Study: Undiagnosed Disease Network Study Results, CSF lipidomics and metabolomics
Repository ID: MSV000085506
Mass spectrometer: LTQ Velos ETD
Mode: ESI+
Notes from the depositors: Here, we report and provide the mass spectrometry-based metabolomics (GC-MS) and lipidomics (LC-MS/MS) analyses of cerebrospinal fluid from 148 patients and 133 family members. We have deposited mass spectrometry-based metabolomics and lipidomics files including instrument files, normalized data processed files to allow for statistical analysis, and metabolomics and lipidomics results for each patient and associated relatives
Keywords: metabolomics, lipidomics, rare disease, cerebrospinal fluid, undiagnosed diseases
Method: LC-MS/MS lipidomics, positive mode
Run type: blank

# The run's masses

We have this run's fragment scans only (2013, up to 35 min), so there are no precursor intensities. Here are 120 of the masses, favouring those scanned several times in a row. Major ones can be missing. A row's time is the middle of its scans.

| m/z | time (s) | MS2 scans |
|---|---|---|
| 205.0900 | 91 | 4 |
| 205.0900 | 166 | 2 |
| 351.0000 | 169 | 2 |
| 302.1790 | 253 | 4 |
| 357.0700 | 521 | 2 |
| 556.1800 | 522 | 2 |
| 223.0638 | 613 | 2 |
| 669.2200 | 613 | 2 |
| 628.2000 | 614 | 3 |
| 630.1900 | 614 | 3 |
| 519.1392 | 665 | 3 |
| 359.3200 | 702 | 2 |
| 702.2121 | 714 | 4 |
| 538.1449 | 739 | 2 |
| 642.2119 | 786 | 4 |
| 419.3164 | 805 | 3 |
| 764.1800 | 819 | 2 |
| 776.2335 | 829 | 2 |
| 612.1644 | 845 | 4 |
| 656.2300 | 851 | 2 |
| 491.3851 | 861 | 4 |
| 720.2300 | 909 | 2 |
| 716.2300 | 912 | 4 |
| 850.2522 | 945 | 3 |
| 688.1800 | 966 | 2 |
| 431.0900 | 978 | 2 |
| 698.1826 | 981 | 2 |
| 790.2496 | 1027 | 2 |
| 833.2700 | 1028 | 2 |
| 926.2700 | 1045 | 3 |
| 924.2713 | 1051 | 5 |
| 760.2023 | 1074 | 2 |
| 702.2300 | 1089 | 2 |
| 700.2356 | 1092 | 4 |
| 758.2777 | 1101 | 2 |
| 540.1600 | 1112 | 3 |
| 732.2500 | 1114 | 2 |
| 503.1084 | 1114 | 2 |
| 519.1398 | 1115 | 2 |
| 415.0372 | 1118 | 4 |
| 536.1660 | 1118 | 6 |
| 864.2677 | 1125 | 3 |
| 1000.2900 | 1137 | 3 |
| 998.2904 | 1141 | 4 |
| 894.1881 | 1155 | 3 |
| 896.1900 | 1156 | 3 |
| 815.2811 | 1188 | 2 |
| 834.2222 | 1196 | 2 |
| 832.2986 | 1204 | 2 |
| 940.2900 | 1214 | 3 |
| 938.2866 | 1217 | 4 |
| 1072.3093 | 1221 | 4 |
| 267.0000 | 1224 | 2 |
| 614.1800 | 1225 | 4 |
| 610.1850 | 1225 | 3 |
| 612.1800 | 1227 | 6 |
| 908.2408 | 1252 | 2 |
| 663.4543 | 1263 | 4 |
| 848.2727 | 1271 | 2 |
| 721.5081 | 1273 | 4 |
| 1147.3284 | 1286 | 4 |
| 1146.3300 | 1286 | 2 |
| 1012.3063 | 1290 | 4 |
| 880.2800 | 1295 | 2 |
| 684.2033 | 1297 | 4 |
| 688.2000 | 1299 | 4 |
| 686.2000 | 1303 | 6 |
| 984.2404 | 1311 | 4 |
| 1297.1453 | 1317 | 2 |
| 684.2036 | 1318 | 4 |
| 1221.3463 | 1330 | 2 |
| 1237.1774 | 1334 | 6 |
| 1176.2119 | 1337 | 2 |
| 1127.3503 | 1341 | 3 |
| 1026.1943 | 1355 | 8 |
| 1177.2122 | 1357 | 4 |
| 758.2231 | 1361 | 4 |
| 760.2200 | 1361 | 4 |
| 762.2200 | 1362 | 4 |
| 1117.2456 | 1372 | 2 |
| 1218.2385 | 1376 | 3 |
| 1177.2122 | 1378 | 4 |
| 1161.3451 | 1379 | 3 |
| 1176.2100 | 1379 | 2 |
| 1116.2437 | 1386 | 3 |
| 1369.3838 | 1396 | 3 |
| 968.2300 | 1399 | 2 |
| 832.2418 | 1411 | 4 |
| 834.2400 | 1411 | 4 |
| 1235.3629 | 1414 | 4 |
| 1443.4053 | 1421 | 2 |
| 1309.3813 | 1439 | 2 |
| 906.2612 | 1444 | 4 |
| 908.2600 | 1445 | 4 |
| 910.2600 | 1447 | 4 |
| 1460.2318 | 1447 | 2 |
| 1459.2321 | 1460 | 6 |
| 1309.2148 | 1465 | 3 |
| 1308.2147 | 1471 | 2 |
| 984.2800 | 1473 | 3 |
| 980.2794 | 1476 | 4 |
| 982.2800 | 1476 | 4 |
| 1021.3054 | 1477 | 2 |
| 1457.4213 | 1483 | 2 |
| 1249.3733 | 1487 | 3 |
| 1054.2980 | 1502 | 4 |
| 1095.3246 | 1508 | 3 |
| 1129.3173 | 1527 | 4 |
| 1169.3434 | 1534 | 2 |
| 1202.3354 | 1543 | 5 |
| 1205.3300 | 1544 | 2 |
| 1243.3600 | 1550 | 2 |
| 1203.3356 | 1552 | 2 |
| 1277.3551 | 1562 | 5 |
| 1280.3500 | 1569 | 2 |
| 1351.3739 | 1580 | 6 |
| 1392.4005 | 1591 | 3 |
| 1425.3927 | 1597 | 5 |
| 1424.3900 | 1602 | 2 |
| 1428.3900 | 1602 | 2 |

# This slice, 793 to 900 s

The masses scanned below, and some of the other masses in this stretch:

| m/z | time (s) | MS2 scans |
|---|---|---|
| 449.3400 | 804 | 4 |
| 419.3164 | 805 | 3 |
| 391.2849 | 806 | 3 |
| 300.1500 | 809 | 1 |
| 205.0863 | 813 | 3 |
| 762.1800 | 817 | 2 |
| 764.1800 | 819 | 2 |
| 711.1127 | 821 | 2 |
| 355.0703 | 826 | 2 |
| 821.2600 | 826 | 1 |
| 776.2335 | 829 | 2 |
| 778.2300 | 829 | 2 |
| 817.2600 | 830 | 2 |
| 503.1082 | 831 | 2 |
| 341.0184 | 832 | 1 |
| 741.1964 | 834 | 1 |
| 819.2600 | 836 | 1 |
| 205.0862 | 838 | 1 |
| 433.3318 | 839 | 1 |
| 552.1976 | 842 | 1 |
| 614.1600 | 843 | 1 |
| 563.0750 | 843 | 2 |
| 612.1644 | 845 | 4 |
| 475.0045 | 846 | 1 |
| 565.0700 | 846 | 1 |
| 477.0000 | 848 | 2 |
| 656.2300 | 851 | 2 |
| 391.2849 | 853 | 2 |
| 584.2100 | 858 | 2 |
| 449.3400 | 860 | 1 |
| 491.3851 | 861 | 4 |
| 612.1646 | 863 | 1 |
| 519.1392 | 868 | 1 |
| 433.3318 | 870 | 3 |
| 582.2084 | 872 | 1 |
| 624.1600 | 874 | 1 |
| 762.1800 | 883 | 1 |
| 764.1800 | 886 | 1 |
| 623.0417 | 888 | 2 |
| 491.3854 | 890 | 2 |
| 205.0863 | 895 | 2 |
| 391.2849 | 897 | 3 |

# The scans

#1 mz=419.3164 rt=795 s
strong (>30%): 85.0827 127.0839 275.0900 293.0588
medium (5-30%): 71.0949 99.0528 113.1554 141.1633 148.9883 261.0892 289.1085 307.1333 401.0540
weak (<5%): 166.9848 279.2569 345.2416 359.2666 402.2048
Best ion formula, uncertain: C26H43O4+. This scan alone may not settle the call. Much of the strong signal is not assigned to this ion.

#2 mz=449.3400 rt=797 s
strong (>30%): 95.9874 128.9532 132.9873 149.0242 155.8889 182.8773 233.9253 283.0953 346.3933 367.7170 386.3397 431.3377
Best ion formula, uncertain: C26H45N2O4+. This scan alone may not settle the call.

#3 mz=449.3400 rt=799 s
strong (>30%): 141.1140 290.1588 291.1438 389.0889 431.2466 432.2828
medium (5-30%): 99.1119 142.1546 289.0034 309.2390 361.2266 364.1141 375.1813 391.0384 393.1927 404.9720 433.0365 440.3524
Best ion formula, uncertain: C26H45N2O4+. This scan alone may not settle the call. Much of the strong signal is not assigned to this ion.

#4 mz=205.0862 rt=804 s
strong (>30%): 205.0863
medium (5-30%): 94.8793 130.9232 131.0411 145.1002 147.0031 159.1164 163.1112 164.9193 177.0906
Best ion formula, uncertain: C12H13O3+. This scan alone may not settle the call.

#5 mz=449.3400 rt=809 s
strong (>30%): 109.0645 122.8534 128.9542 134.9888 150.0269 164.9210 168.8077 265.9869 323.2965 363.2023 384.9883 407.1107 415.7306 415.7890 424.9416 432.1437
Best ion formula, uncertain: C26H45N2O4+. This scan alone may not settle the call.

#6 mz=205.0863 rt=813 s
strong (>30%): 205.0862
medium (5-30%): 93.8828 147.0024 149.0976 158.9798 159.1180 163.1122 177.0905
Best ion formula, uncertain: C12H13O3+. This scan alone may not settle the call.

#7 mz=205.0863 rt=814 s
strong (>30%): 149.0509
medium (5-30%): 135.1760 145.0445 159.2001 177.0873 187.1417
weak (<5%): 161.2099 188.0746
Likely siloxane background ion.

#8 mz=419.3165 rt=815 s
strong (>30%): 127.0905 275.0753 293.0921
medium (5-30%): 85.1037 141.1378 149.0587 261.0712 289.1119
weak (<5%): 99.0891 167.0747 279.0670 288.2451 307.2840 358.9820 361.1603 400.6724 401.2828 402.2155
Best ion formula, uncertain: C26H43O4+. This scan alone may not settle the call. Much of the strong signal is not assigned to this ion.

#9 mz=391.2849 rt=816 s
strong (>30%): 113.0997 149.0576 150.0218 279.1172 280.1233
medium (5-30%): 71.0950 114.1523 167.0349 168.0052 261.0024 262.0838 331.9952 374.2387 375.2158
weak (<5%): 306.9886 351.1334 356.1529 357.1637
Best ion formula, uncertain: C24H39O4+. This scan alone may not settle the call. Much of the strong signal is not assigned to this ion.

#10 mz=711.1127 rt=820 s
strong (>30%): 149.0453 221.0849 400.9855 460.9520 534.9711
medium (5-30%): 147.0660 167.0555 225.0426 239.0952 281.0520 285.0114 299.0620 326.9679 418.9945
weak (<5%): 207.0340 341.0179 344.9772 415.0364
Likely siloxane background ion.

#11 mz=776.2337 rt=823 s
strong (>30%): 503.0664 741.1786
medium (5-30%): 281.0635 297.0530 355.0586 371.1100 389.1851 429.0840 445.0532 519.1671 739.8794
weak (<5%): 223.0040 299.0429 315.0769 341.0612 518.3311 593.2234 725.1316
Likely siloxane background ion. This scan alone may not settle the call.

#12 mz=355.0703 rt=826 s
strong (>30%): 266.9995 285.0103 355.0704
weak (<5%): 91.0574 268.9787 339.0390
Likely siloxane background ion.

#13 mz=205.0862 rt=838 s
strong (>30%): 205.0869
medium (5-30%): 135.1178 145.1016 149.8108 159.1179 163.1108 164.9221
Composition C12H13O3+; not identified further. This scan alone may not settle the call.

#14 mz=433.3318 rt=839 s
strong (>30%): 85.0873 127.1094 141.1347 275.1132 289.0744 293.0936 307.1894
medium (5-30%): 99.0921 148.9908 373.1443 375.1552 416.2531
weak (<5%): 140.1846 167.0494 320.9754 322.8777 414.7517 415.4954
Best ion formula, uncertain: C27H45O4+. This scan alone may not settle the call. Much of the strong signal is not assigned to this ion.

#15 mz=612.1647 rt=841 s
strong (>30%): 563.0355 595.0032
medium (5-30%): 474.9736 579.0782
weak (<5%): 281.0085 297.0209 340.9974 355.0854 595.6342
Likely siloxane background ion. This scan alone may not settle the call.

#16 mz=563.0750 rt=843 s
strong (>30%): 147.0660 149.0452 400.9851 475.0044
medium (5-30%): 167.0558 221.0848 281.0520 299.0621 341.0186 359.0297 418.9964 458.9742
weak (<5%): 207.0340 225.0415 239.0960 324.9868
Likely siloxane background ion.

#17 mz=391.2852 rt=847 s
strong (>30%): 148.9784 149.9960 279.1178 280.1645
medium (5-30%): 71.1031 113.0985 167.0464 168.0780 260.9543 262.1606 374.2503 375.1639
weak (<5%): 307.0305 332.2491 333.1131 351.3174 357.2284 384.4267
Best ion formula, uncertain: C24H39O4+. Much of the strong signal is not assigned to this ion.

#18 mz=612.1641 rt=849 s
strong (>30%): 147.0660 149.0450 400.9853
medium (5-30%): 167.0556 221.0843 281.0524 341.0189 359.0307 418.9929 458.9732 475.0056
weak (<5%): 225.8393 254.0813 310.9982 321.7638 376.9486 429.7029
Likely siloxane background ion.

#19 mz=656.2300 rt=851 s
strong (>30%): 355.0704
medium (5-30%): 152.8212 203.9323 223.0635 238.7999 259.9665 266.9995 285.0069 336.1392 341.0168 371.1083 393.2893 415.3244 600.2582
Likely siloxane background ion.

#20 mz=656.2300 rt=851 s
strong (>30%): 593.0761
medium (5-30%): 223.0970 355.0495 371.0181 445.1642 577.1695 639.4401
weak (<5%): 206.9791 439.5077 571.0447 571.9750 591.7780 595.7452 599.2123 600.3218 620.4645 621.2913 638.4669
Likely siloxane background ion. This scan alone may not settle the call.

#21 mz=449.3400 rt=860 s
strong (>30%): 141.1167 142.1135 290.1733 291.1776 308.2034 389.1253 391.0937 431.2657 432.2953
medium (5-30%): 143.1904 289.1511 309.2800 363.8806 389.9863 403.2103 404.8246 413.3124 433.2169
Best ion formula, uncertain: C26H45N2O4+. This scan alone may not settle the call. Much of the strong signal is not assigned to this ion.

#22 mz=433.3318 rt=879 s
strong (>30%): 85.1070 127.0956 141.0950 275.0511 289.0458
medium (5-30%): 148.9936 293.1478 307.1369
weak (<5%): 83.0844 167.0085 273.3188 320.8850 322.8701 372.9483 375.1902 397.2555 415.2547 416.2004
Best ion formula, uncertain: C27H45O4+. This scan alone may not settle the call. Much of the strong signal is not assigned to this ion.

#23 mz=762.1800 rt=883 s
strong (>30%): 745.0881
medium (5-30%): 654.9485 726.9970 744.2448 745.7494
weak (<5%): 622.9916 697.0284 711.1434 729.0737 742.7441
Likely siloxane background ion. This scan alone may not settle the call.

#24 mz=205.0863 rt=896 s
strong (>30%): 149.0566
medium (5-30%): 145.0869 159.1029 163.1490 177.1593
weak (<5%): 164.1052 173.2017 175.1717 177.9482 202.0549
Best ion formula, uncertain: C12H13O3+. This scan alone may not settle the call. Much of the strong signal is not assigned to this ion.

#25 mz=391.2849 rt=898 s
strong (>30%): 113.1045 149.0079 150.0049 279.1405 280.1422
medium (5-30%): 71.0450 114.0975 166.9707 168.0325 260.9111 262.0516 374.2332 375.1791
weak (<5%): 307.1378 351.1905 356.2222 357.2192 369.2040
Best ion formula, uncertain: C24H39O4+. This scan alone may not settle the call. Much of the strong signal is not assigned to this ion.

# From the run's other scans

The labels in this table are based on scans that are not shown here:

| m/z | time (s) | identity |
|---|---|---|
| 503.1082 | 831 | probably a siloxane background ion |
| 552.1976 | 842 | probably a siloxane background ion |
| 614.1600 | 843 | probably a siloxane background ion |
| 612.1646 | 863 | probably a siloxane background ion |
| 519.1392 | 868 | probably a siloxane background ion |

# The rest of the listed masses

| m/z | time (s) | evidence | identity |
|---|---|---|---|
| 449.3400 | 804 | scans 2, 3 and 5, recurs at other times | tentatively C26H45N2O4+ (perhaps background, or a peak's tail) |
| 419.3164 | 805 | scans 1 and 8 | tentatively C26H43O4+ (the spectrum may be mixed) |
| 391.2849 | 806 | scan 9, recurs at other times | tentatively C24H39O4+ (the spectrum may be mixed) (perhaps background, or a peak's tail) |
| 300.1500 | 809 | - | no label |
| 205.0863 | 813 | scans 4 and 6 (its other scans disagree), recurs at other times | tentatively C12H13O3+ (perhaps background, or a peak's tail) |
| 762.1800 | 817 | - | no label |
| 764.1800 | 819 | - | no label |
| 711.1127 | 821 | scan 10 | probably a siloxane background ion |
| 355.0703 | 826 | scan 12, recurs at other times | probably a siloxane background ion (perhaps background, or a peak's tail) |
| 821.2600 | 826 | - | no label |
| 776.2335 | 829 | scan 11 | probably a siloxane background ion |
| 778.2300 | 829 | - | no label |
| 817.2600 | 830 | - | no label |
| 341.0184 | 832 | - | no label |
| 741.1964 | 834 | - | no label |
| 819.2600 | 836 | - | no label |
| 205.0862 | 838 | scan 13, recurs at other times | probably C12H13O3+ (perhaps background, or a peak's tail) |
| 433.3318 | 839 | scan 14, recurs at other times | tentatively C27H45O4+ (the spectrum may be mixed) (perhaps background, or a peak's tail) |
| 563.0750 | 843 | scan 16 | probably a siloxane background ion |
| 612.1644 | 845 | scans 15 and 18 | probably a siloxane background ion |
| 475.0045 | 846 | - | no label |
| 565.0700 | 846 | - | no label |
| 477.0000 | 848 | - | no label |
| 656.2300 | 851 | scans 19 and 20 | probably a siloxane background ion |
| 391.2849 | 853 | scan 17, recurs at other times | tentatively C24H39O4+ (the spectrum may be mixed) (perhaps background, or a peak's tail) |
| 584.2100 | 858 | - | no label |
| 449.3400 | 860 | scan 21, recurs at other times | tentatively C26H45N2O4+ (the spectrum may be mixed) (perhaps background, or a peak's tail) |
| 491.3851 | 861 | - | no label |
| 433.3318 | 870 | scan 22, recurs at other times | tentatively C27H45O4+ (the spectrum may be mixed) (perhaps background, or a peak's tail) |
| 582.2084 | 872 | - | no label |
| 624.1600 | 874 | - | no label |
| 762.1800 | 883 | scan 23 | probably a siloxane background ion |
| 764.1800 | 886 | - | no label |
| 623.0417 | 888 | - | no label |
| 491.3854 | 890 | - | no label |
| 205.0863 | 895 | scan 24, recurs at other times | tentatively C12H13O3+ (the spectrum may be mixed) (perhaps background, or a peak's tail) |
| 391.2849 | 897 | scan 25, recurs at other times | tentatively C24H39O4+ (the spectrum may be mixed) (perhaps background, or a peak's tail) |